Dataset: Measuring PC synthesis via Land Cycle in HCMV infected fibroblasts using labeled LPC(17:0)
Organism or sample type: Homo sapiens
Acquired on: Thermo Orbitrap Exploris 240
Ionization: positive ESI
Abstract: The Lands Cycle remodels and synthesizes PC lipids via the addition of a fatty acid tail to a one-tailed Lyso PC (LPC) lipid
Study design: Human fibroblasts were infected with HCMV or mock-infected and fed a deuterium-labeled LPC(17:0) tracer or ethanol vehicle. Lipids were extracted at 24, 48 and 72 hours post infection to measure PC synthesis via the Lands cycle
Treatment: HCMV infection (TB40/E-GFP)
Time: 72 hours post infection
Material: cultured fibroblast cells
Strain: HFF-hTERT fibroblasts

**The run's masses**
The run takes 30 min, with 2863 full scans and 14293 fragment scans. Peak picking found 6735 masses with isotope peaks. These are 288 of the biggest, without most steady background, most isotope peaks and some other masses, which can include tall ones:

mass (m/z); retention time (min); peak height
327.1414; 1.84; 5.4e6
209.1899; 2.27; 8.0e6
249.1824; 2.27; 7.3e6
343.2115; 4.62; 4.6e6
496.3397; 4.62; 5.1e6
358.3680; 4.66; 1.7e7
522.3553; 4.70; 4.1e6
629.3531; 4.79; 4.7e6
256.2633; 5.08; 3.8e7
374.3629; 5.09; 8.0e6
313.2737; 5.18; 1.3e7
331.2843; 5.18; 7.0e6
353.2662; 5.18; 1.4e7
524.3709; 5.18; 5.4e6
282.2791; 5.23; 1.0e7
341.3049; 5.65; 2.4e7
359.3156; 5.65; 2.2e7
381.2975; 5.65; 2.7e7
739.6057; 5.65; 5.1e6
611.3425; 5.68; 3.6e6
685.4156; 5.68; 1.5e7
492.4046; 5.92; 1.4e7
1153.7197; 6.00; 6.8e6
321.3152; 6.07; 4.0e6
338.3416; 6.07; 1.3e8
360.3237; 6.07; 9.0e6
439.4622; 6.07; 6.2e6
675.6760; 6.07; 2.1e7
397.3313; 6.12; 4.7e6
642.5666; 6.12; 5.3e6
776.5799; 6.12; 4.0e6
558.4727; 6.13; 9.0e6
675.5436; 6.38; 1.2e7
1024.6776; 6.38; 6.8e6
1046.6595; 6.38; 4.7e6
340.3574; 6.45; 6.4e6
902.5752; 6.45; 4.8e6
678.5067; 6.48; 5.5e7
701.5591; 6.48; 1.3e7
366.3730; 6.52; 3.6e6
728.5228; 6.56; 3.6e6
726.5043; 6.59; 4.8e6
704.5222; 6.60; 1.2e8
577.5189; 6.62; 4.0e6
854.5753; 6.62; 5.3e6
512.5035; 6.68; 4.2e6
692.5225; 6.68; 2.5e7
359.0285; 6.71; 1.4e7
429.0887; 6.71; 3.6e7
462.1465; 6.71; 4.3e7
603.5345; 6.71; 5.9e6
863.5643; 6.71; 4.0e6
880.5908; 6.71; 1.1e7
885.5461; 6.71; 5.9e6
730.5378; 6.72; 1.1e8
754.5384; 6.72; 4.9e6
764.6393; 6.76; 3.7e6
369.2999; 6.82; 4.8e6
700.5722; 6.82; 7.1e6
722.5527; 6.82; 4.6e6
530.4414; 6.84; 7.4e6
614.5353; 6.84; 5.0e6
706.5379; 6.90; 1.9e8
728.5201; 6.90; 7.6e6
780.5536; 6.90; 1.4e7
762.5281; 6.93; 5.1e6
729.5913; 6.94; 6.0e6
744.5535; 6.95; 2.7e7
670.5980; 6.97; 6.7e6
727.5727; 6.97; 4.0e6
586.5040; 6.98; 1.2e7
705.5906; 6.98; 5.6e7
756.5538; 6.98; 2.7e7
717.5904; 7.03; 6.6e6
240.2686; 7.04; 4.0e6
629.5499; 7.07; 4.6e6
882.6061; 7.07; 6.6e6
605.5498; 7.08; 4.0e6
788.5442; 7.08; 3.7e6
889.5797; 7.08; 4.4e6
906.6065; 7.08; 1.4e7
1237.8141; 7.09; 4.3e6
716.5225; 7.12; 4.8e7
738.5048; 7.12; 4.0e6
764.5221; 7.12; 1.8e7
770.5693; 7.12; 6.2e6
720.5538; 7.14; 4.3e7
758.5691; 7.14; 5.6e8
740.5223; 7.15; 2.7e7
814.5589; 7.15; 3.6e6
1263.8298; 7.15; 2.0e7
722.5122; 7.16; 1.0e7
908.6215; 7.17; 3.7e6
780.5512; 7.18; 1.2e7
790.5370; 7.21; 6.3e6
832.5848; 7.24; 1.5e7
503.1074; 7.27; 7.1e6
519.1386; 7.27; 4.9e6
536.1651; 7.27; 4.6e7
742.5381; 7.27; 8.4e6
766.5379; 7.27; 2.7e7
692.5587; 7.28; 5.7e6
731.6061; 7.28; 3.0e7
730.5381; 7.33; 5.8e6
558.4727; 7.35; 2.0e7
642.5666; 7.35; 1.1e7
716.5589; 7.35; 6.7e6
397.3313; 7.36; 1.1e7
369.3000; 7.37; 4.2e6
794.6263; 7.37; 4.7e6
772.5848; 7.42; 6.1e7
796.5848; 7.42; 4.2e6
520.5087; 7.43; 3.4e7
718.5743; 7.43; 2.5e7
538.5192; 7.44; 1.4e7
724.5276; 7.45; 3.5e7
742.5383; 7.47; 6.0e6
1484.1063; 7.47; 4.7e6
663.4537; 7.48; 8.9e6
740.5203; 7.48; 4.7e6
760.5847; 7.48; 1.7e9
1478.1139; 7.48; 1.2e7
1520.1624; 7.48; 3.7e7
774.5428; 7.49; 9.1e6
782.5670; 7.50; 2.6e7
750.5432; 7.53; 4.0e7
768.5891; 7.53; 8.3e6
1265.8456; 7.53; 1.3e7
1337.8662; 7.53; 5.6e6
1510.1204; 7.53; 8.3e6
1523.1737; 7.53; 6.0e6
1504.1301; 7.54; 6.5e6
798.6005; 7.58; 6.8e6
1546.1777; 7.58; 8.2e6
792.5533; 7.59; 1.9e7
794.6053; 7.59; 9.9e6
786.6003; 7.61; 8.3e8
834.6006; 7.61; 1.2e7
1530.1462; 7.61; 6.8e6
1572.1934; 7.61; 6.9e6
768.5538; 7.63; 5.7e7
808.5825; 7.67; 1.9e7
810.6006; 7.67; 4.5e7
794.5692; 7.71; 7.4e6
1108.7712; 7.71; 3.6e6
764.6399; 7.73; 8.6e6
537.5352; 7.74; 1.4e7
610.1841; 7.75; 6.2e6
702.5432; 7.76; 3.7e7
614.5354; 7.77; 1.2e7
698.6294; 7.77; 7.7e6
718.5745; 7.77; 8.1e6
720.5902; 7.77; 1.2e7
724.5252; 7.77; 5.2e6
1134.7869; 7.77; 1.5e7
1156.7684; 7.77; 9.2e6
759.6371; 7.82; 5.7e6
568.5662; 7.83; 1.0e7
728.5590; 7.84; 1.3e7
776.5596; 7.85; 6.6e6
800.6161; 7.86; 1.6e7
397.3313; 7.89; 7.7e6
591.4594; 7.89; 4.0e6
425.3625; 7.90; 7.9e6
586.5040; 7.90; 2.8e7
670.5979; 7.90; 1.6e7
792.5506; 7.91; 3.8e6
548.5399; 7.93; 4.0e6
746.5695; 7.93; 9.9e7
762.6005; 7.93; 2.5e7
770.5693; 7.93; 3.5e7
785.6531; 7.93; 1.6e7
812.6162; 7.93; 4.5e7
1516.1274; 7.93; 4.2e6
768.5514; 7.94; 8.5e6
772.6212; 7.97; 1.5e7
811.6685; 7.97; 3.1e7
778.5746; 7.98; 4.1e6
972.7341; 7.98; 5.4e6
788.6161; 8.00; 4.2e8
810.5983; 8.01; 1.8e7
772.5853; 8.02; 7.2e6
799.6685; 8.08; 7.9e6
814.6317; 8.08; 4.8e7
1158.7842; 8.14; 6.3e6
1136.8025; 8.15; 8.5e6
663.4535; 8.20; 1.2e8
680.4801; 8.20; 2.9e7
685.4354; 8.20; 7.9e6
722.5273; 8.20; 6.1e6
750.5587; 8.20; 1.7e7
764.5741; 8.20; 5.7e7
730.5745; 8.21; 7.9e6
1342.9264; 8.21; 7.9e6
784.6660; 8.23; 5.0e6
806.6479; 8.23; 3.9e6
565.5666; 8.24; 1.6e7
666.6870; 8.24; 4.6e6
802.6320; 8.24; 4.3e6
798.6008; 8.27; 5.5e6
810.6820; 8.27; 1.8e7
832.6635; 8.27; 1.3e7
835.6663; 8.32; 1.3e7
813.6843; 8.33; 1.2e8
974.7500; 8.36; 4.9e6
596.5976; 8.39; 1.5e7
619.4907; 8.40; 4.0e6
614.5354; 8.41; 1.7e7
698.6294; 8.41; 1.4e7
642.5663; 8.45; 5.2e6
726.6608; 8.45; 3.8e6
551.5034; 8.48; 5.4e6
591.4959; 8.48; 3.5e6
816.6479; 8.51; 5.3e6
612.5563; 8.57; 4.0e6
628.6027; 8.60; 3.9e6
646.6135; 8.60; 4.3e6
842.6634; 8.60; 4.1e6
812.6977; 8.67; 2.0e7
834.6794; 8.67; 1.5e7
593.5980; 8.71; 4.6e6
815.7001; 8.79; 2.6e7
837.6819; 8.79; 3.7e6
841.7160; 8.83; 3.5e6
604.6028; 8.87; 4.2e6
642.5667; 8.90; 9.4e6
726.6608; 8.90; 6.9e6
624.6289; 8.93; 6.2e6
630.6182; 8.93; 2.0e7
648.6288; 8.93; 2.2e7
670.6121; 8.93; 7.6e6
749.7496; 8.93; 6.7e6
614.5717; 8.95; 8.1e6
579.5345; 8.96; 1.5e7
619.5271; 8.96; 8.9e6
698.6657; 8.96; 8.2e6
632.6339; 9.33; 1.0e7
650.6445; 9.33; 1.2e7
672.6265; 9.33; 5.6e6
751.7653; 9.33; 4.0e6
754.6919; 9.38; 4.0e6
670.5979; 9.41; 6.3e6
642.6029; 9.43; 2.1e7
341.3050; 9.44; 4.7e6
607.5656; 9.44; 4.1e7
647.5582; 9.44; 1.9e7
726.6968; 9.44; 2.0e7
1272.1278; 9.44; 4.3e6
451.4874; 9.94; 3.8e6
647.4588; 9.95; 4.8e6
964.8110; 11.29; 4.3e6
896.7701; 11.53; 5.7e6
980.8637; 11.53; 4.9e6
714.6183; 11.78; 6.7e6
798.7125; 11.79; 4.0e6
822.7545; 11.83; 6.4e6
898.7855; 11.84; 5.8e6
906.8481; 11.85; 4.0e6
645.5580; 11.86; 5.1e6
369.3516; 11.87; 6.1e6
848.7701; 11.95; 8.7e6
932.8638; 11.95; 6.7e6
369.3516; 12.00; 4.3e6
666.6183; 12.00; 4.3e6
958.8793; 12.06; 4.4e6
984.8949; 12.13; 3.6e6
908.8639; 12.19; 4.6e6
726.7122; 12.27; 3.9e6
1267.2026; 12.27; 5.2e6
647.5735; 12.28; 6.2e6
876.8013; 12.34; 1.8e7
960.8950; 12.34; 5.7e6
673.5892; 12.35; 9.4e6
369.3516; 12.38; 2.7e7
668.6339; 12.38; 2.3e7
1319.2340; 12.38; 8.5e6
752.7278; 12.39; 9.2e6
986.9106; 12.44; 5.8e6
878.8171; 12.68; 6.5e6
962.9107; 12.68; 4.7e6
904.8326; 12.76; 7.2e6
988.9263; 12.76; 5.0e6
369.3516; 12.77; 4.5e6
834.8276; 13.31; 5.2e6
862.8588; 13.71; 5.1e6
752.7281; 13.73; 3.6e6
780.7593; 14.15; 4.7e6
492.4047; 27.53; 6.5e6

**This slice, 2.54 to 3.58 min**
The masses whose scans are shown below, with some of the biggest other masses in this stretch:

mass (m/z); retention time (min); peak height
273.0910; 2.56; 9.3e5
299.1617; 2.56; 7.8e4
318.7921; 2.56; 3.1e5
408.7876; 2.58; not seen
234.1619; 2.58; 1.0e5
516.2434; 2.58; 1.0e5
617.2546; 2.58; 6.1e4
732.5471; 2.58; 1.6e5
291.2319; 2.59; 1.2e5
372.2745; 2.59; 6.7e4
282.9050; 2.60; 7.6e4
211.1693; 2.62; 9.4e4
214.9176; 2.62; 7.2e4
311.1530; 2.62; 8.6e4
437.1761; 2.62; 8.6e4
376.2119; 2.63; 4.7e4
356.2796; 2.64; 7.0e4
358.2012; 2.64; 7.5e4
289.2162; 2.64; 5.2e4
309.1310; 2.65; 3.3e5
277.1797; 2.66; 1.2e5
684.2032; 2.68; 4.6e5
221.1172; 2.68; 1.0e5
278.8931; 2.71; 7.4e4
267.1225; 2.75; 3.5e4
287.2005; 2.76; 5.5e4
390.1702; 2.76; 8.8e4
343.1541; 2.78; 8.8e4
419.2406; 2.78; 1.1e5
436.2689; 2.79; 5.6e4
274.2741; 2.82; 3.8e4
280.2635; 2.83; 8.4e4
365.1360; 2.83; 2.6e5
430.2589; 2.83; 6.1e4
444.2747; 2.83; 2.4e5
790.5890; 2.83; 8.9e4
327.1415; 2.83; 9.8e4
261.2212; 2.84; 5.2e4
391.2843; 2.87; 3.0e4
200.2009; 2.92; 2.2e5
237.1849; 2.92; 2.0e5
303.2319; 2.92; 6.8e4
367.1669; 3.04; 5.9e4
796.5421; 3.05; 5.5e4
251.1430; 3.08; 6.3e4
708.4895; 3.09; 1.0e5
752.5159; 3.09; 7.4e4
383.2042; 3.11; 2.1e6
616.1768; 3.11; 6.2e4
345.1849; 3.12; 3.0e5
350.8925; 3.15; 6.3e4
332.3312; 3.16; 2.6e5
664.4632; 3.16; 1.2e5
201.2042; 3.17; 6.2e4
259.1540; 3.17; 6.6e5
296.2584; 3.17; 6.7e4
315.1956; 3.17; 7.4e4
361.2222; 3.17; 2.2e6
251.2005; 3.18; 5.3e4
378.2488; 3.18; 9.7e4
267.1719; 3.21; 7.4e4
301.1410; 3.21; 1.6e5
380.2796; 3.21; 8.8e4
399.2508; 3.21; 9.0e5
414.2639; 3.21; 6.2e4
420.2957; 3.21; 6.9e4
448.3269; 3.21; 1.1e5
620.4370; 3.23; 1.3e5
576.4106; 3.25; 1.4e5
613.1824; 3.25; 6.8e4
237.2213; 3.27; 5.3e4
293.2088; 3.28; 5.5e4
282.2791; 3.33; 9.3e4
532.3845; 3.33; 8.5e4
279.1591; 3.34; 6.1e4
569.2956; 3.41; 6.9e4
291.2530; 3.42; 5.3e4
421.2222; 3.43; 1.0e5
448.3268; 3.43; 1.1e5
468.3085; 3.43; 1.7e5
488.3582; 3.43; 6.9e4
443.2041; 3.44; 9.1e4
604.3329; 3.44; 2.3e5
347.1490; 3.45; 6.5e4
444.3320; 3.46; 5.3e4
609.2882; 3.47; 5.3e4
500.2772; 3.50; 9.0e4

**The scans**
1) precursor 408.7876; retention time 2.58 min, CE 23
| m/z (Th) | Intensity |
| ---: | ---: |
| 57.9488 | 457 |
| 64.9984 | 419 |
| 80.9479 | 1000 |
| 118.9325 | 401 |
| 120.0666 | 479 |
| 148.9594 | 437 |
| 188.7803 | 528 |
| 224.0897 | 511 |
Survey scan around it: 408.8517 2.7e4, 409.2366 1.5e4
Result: Reads as inorganic or metal-containing ion.

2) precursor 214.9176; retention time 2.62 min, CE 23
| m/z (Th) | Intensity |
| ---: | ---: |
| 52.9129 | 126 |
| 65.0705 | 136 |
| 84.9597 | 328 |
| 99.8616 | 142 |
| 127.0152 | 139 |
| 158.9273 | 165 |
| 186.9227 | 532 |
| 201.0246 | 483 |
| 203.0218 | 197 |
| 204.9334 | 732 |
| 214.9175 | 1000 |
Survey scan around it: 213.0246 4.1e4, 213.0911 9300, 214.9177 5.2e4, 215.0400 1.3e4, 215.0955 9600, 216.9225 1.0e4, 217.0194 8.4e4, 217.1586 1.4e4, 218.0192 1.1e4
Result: Reads as inorganic or metal-containing ion.

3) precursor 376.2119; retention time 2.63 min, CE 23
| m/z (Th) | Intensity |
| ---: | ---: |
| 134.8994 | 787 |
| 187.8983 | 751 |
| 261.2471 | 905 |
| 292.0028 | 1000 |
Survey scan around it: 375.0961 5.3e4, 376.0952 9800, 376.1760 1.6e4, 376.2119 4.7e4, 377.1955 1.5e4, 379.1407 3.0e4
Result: Ion formula probably C21H30NO5+. Another ion of the same compound would help confirm this. Much of the strong signal is not assigned to this ion.

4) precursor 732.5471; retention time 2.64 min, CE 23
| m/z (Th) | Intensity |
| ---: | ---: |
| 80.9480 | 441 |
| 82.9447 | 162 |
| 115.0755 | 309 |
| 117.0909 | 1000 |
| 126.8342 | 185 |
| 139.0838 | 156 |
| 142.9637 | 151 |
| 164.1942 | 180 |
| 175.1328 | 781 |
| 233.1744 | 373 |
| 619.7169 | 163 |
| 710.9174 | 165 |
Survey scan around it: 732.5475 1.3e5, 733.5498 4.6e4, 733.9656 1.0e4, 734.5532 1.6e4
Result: [M+NH4]+ of C36H74O13, probably PPG (12), CC(O)COC(C)COC(C)COC(C)COC(C)COC(C)COC(C)COC(C)COC(C)COC(C)COC(C)COC(C)CO. A better scan would help confirm this.
Ranked candidates for C36H74O13 [M+NH4]+:
  PPG (12), CC(O)COC(C)COC(C)COC(C)COC(C)COC(C)COC(C)COC(C)COC(C)COC(C)COC(C)COC(C)CO (79%)
  not listed (21%)

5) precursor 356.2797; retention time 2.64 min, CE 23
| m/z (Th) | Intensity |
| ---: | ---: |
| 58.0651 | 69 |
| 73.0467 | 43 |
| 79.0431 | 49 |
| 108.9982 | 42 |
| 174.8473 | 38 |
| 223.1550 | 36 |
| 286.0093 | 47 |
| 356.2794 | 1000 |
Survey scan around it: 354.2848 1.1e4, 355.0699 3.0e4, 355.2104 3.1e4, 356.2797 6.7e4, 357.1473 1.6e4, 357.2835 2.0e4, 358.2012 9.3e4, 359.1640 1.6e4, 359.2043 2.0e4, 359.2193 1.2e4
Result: Reads as siloxane background ion. A better scan would help confirm this.

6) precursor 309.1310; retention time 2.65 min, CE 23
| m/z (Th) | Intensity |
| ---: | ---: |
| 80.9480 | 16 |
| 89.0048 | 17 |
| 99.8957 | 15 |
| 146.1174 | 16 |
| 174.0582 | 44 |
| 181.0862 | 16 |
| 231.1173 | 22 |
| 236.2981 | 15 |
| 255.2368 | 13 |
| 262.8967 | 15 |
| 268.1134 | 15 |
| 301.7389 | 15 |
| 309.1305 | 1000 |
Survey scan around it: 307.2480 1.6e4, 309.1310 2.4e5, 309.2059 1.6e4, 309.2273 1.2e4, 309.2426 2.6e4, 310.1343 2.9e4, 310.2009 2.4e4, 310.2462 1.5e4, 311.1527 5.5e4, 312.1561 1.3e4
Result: Ion formula probably C14H22NaO6+. Another ion of the same compound would help confirm this.

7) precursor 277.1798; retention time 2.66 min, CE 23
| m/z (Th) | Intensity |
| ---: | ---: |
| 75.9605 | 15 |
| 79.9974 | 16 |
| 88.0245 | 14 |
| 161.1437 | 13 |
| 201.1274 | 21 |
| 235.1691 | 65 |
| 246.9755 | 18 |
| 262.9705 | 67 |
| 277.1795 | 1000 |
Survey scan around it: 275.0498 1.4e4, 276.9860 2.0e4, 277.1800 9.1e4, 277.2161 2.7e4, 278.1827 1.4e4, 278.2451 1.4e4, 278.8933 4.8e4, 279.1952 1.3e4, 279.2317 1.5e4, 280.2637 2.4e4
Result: Losses from the precursor: C2H2O to 235.1691. Composition C17H25O3+; not identified further. A better scan would help confirm this.

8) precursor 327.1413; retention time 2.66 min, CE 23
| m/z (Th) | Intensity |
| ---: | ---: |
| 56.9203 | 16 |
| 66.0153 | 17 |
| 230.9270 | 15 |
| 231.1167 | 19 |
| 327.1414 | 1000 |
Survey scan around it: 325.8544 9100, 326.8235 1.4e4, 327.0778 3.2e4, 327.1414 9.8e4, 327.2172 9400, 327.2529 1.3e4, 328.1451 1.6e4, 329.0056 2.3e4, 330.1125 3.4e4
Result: Ion formula probably C14H24NaO7+. A better scan would help confirm this.

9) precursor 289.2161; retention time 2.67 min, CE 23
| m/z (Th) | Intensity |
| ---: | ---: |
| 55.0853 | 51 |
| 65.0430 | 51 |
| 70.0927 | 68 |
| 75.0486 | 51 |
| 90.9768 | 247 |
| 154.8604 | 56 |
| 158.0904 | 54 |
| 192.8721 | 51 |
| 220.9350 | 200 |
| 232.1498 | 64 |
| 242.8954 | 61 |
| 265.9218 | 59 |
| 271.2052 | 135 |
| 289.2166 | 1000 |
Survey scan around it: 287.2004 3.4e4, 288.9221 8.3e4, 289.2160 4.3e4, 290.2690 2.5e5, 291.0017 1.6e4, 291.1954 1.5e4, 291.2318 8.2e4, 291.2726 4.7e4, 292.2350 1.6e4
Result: Losses from the precursor: H2O to 271.2052. Composition C19H29O2+; not identified further. A better scan would help confirm this. The spectrum may be mixed.

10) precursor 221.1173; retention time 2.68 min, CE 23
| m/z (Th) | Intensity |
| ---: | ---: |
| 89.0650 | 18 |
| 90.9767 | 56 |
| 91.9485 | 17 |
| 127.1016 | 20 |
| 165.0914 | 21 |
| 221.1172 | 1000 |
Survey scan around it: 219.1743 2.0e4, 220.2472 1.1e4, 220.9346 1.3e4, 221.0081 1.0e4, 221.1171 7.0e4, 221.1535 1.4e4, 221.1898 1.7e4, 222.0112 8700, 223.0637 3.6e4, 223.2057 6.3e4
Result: Ion formula probably C13H17O3+. A better scan would help confirm this.

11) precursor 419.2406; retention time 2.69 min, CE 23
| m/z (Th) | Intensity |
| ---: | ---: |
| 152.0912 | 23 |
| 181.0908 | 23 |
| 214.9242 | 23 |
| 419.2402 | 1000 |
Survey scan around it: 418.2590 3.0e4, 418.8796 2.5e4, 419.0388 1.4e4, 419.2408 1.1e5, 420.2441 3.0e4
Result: Ion formula probably C22H36NaO6+. Another ion of the same compound would help confirm this.

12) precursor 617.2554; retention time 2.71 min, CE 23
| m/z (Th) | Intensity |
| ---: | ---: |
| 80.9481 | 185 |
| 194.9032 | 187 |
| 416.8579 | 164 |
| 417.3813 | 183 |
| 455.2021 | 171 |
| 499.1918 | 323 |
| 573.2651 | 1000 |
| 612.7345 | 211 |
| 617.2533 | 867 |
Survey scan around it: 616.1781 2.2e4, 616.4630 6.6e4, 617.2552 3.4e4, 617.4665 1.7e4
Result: Losses from the precursor: CO2 to 573.2651, C6H10O5 to 455.2021.

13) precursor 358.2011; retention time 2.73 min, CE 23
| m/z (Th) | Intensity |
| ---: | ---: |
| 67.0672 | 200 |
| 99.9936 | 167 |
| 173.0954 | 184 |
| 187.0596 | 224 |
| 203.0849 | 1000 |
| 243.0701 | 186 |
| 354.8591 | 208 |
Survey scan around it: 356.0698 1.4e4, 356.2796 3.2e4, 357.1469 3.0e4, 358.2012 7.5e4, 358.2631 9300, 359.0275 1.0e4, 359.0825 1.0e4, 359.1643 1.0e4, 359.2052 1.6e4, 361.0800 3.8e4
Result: Ion formula probably C21H28NO4+. A better scan would help confirm this. Much of the strong signal is not assigned to this ion.

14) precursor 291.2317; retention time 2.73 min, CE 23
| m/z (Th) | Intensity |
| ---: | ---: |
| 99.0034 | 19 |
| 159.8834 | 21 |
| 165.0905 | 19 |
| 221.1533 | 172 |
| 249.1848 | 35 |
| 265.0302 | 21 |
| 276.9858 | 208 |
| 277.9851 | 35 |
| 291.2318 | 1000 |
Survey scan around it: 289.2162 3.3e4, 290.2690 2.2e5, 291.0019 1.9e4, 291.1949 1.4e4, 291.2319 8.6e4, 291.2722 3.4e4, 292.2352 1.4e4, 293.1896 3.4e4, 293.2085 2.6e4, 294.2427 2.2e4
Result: Losses from the precursor: C3H6 to 249.1848. Ion formula probably C19H31O2+. A better scan would help confirm this.

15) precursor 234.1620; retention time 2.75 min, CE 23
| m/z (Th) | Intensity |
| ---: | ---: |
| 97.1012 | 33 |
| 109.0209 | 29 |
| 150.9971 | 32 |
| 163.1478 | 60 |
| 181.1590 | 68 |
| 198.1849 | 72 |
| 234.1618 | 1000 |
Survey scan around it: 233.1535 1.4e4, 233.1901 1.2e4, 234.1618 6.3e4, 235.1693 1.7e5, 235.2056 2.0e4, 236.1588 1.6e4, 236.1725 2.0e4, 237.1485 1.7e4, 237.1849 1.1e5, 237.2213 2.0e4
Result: Losses from the precursor: HCl to 198.1849. Ion formula probably C12H25ClNO+. A better scan would help confirm this.

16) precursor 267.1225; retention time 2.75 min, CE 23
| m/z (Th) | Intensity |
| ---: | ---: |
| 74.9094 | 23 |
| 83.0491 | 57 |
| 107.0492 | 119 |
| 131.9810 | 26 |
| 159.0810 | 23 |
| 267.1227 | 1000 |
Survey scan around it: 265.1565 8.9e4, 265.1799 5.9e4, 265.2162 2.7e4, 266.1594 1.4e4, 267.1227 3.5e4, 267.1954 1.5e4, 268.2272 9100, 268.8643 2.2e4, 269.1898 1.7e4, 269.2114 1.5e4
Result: Ion formula probably C14H19O5+.
Ranked candidates for C14H18O5 [M+H]+:
  Methyl 4,6-O-benzylidene-3-deoxy-a-glucopyranoside, COC1OC2COC(c3ccccc3)OC2CC1O (37%)
  not listed (63%)

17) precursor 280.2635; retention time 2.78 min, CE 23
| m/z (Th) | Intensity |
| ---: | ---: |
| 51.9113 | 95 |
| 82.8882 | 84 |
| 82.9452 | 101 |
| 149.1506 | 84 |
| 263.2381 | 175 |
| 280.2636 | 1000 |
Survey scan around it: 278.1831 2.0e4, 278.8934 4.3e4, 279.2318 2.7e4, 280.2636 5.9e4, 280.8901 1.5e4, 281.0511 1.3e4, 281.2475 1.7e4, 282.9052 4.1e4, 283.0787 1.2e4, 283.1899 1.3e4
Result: Composition C18H34NO+; not identified further.

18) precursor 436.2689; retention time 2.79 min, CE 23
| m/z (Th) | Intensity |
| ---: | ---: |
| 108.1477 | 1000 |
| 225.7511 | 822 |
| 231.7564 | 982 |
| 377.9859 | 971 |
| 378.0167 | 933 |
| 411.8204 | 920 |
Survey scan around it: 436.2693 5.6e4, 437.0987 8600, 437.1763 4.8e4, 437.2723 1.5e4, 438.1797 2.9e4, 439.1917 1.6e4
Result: Ion formula probably C24H38NO6+. Another ion of the same compound would help confirm this. Much of the strong signal is not assigned to this ion.

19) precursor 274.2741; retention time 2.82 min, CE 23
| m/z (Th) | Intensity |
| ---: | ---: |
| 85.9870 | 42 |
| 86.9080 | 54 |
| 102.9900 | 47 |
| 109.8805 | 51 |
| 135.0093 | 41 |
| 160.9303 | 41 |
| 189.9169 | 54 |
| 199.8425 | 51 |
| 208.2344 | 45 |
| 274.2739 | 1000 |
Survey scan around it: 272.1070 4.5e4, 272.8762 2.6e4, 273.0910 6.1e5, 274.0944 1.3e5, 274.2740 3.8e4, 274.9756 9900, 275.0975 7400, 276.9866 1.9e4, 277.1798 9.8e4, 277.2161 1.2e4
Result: Ion formula probably C16H36NO2+. A better scan would help confirm this. The spectrum may be mixed.

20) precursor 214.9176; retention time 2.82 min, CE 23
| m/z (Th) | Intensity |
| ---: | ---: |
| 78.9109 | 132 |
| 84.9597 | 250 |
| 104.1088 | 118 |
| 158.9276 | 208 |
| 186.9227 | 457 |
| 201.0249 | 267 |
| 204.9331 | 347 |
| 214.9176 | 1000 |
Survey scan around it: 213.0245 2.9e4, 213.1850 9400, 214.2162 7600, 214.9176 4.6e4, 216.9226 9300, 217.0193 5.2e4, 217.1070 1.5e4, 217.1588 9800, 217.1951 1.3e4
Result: Reads as inorganic or metal-containing ion.

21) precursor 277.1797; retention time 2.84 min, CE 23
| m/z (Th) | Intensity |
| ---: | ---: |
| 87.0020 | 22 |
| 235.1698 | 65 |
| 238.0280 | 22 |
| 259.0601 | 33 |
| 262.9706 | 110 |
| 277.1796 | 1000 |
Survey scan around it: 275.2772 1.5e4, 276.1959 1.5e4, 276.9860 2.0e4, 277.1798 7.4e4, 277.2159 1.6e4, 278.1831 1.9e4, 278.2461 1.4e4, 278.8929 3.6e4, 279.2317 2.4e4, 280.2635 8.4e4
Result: Losses from the precursor: C2H2O to 235.1698. Ion formula probably C17H25O3+. A better scan would help confirm this.

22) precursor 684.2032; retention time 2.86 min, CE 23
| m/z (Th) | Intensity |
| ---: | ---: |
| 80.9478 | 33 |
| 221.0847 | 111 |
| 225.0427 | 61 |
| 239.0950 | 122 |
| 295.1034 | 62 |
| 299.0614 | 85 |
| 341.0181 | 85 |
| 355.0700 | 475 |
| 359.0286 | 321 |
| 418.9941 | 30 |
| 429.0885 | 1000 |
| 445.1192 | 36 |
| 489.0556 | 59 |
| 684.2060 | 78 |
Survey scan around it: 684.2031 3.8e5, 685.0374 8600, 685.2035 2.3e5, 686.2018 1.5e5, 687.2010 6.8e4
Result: Reads as siloxane background ion.

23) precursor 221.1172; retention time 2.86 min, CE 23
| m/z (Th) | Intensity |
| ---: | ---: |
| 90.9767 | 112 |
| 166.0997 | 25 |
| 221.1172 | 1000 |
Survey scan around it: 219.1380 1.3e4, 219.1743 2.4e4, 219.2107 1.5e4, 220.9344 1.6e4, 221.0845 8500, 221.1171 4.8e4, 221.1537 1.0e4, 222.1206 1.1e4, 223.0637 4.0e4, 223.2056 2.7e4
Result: Ion formula probably C13H17O3+. A better scan would help confirm this.

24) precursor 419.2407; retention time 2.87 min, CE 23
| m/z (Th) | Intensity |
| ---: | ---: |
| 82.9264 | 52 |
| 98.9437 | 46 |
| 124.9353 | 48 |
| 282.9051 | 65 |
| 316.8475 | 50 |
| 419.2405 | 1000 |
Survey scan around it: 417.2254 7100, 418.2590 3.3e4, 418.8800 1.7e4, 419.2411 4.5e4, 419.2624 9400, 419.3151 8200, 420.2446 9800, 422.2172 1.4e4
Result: Ion formula probably C22H36NaO6+. Another ion of the same compound would help confirm this.

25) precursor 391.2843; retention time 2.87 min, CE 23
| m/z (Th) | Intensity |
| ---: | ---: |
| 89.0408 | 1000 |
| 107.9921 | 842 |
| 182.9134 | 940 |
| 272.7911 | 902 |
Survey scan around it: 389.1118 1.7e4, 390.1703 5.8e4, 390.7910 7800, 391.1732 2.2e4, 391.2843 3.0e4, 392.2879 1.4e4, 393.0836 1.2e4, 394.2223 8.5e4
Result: Ion formula probably C24H39O4+. Much of the strong signal is not assigned to this ion.

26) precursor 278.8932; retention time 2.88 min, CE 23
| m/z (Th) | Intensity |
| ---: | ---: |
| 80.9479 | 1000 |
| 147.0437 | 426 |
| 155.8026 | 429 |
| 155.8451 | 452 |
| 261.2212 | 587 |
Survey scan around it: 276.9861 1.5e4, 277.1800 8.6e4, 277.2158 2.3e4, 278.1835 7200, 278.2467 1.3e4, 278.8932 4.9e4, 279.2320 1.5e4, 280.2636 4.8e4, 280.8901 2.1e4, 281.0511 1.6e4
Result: Reads as inorganic or metal-containing ion.

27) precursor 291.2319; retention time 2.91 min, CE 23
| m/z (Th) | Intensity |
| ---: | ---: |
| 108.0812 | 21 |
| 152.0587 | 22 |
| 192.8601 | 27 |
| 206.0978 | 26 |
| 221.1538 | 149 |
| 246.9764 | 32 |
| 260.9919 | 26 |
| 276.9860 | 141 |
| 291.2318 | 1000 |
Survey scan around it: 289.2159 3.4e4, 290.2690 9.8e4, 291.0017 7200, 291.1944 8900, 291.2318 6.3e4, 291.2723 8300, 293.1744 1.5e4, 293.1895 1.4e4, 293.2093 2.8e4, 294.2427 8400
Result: Ion formula probably C19H31O2+. A better scan would help confirm this.

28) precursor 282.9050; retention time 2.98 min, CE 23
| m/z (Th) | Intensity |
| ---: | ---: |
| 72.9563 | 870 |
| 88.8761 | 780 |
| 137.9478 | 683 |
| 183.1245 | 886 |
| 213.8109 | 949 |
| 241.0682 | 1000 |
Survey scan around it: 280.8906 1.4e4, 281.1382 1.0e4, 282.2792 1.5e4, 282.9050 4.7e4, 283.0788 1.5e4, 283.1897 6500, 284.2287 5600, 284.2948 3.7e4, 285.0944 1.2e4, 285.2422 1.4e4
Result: Reads as inorganic or metal-containing ion.

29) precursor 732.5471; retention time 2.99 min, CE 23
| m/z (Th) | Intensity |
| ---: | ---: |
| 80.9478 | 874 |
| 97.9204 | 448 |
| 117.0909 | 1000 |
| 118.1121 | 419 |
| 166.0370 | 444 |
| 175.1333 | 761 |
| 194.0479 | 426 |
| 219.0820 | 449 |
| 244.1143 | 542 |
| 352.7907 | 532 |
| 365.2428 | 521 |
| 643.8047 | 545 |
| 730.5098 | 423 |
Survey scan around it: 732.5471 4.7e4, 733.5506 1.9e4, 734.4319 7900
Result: Ion formula probably C36H78NO13+. A better scan would help confirm this. Much of the strong signal is not assigned to this ion.

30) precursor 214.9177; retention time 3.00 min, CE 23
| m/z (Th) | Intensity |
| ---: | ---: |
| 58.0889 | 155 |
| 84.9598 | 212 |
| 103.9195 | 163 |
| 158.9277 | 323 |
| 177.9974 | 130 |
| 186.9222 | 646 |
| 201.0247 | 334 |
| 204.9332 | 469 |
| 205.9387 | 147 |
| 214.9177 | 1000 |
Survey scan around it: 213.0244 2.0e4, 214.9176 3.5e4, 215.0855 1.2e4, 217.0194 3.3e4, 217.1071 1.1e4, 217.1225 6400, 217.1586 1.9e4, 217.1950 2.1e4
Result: Reads as inorganic or metal-containing ion.

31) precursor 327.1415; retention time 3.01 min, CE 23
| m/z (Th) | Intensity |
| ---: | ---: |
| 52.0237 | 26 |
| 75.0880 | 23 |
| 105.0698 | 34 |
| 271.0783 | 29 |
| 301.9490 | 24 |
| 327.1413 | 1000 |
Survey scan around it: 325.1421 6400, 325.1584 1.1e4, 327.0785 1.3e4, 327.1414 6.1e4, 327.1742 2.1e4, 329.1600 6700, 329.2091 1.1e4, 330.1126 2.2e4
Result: Losses from the precursor: C4H8 to 271.0783. Composition C14H24NaO7+; not identified further. Another ion of the same compound would help confirm this.

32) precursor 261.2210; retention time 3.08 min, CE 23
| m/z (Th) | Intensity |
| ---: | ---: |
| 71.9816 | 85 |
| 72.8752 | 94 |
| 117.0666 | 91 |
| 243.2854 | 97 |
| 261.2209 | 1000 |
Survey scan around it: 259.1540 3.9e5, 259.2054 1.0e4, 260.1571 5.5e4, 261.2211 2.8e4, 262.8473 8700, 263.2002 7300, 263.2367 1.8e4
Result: Ion formula probably C18H29O+. A better scan would help confirm this.

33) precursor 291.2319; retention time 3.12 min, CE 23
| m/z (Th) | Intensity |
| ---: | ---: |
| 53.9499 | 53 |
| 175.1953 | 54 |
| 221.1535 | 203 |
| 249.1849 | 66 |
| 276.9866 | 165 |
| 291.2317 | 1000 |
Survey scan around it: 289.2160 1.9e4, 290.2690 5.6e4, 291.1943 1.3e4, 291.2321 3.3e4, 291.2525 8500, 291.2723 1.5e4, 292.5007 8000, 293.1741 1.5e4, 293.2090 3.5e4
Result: Losses from the precursor: C3H6 to 249.1849. Ion formula probably C19H31O2+. The spectrum may be mixed.

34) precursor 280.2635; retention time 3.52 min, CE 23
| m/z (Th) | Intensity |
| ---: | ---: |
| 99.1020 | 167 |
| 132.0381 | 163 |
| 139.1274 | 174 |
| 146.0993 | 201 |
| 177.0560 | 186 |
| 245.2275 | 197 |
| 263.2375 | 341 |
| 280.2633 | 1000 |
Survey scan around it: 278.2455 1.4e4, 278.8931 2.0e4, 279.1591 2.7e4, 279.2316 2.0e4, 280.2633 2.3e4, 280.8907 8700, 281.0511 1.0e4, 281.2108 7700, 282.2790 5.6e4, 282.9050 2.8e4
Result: Losses from the precursor: NH3 to 263.2375, H2O + NH3 to 245.2275. Composition C18H34NO+; not identified further.

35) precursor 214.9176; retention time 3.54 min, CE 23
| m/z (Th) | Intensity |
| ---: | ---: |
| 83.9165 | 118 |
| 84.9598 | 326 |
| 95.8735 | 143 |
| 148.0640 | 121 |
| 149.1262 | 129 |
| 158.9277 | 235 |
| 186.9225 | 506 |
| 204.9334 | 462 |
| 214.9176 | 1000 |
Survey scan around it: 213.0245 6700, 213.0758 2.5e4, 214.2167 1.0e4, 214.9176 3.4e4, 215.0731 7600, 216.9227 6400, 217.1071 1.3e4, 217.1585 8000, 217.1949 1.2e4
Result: Reads as inorganic or metal-containing ion.

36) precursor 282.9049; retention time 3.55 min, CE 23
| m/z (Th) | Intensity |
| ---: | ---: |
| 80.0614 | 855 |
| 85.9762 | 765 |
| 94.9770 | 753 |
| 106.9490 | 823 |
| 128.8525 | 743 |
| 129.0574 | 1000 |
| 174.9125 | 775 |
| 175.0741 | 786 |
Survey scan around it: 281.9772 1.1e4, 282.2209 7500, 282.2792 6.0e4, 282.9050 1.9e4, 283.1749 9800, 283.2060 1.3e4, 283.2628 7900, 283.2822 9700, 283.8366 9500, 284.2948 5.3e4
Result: Reads as inorganic or metal-containing ion. The spectrum may be mixed.

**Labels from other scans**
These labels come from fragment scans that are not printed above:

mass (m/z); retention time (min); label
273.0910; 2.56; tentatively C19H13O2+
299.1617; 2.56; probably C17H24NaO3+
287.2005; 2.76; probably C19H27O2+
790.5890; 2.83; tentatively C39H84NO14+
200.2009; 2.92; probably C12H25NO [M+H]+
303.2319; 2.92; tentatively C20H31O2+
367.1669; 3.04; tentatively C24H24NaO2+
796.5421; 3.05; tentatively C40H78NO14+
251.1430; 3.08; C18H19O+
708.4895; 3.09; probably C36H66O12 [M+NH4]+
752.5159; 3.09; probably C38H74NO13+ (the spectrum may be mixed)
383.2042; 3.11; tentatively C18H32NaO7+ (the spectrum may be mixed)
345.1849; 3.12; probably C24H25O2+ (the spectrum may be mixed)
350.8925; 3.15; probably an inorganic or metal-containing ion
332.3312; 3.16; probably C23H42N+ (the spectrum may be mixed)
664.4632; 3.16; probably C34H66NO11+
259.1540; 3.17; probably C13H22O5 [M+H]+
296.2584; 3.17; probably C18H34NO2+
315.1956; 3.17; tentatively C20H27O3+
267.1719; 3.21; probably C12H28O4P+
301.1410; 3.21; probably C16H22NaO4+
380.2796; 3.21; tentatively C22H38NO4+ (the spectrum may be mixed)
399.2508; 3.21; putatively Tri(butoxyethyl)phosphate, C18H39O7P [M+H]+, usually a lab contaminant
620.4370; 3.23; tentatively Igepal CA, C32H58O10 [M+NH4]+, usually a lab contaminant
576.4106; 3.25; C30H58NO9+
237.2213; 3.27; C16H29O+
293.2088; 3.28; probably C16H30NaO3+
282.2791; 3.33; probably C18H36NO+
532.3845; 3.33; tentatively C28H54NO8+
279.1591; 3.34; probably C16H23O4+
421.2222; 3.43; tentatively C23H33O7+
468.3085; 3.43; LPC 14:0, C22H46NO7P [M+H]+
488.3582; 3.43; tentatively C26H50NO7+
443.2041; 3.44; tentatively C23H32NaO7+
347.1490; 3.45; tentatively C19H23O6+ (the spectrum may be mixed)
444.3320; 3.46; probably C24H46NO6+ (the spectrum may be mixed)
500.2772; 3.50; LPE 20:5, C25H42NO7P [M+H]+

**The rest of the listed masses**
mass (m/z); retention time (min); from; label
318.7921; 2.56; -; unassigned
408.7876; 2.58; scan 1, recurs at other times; probably an inorganic or metal-containing ion (not in the survey scan, so doubtful) (perhaps background, or a peak's tail)
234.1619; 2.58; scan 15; tentatively C12H25ClNO+
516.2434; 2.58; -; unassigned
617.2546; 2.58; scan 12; unassigned
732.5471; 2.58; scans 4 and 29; likely PPG (12), C36H74O13 [M+NH4]+, usually a lab contaminant
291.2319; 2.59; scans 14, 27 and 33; tentatively C19H31O2+
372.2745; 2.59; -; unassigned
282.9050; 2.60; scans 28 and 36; probably an inorganic or metal-containing ion
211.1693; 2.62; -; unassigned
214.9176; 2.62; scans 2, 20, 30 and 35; probably an inorganic or metal-containing ion
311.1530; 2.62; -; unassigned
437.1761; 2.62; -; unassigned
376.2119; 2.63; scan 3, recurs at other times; tentatively C21H30NO5+ (the spectrum may be mixed) (perhaps background, or a peak's tail)
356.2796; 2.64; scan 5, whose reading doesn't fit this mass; unassigned
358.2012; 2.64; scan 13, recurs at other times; tentatively C21H28NO4+ (the spectrum may be mixed) (perhaps background, or a peak's tail)
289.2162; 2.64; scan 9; probably C19H29O2+ (the spectrum may be mixed)
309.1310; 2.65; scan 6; tentatively C14H22NaO6+
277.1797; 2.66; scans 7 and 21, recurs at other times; probably C17H25O3+ (perhaps background, or a peak's tail)
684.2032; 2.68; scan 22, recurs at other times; probably a siloxane background ion (perhaps background, or a peak's tail)
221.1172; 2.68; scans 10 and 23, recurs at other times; tentatively C13H17O3+ (perhaps background, or a peak's tail)
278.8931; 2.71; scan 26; probably an inorganic or metal-containing ion
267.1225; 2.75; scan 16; tentatively C14H19O5+
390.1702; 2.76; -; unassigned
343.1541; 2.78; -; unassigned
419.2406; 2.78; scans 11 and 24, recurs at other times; tentatively C22H36NaO6+ (perhaps background, or a peak's tail)
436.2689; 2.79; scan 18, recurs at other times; tentatively C24H38NO6+ (the spectrum may be mixed) (perhaps background, or a peak's tail)
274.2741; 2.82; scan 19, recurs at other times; tentatively C16H36NO2+ (the spectrum may be mixed) (perhaps background, or a peak's tail)
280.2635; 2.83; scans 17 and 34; probably C18H34NO+
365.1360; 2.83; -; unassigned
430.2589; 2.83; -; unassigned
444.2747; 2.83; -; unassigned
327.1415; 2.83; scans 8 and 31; tentatively C14H24NaO7+
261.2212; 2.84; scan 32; tentatively C18H29O+
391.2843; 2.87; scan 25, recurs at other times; tentatively C24H39O4+ (the spectrum may be mixed) (perhaps background, or a peak's tail)
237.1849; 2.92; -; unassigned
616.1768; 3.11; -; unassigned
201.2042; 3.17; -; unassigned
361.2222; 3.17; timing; probably [M+H]+ of the molecule that gives 383.2042 (tentatively C18H32O7)
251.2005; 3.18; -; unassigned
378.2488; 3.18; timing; probably [M+NH4]+ of the molecule that gives 383.2042 (tentatively C18H32O7)
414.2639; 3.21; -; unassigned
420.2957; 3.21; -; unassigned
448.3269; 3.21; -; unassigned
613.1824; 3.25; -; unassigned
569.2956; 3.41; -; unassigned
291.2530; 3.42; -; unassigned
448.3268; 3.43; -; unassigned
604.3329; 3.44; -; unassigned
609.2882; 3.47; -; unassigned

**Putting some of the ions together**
- At 3.11 min, 3 masses probably come from one molecule, C18H32O7: 383.2042 [M+Na]+, 361.2222 [M+H]+ and 378.2488 [M+NH4]+.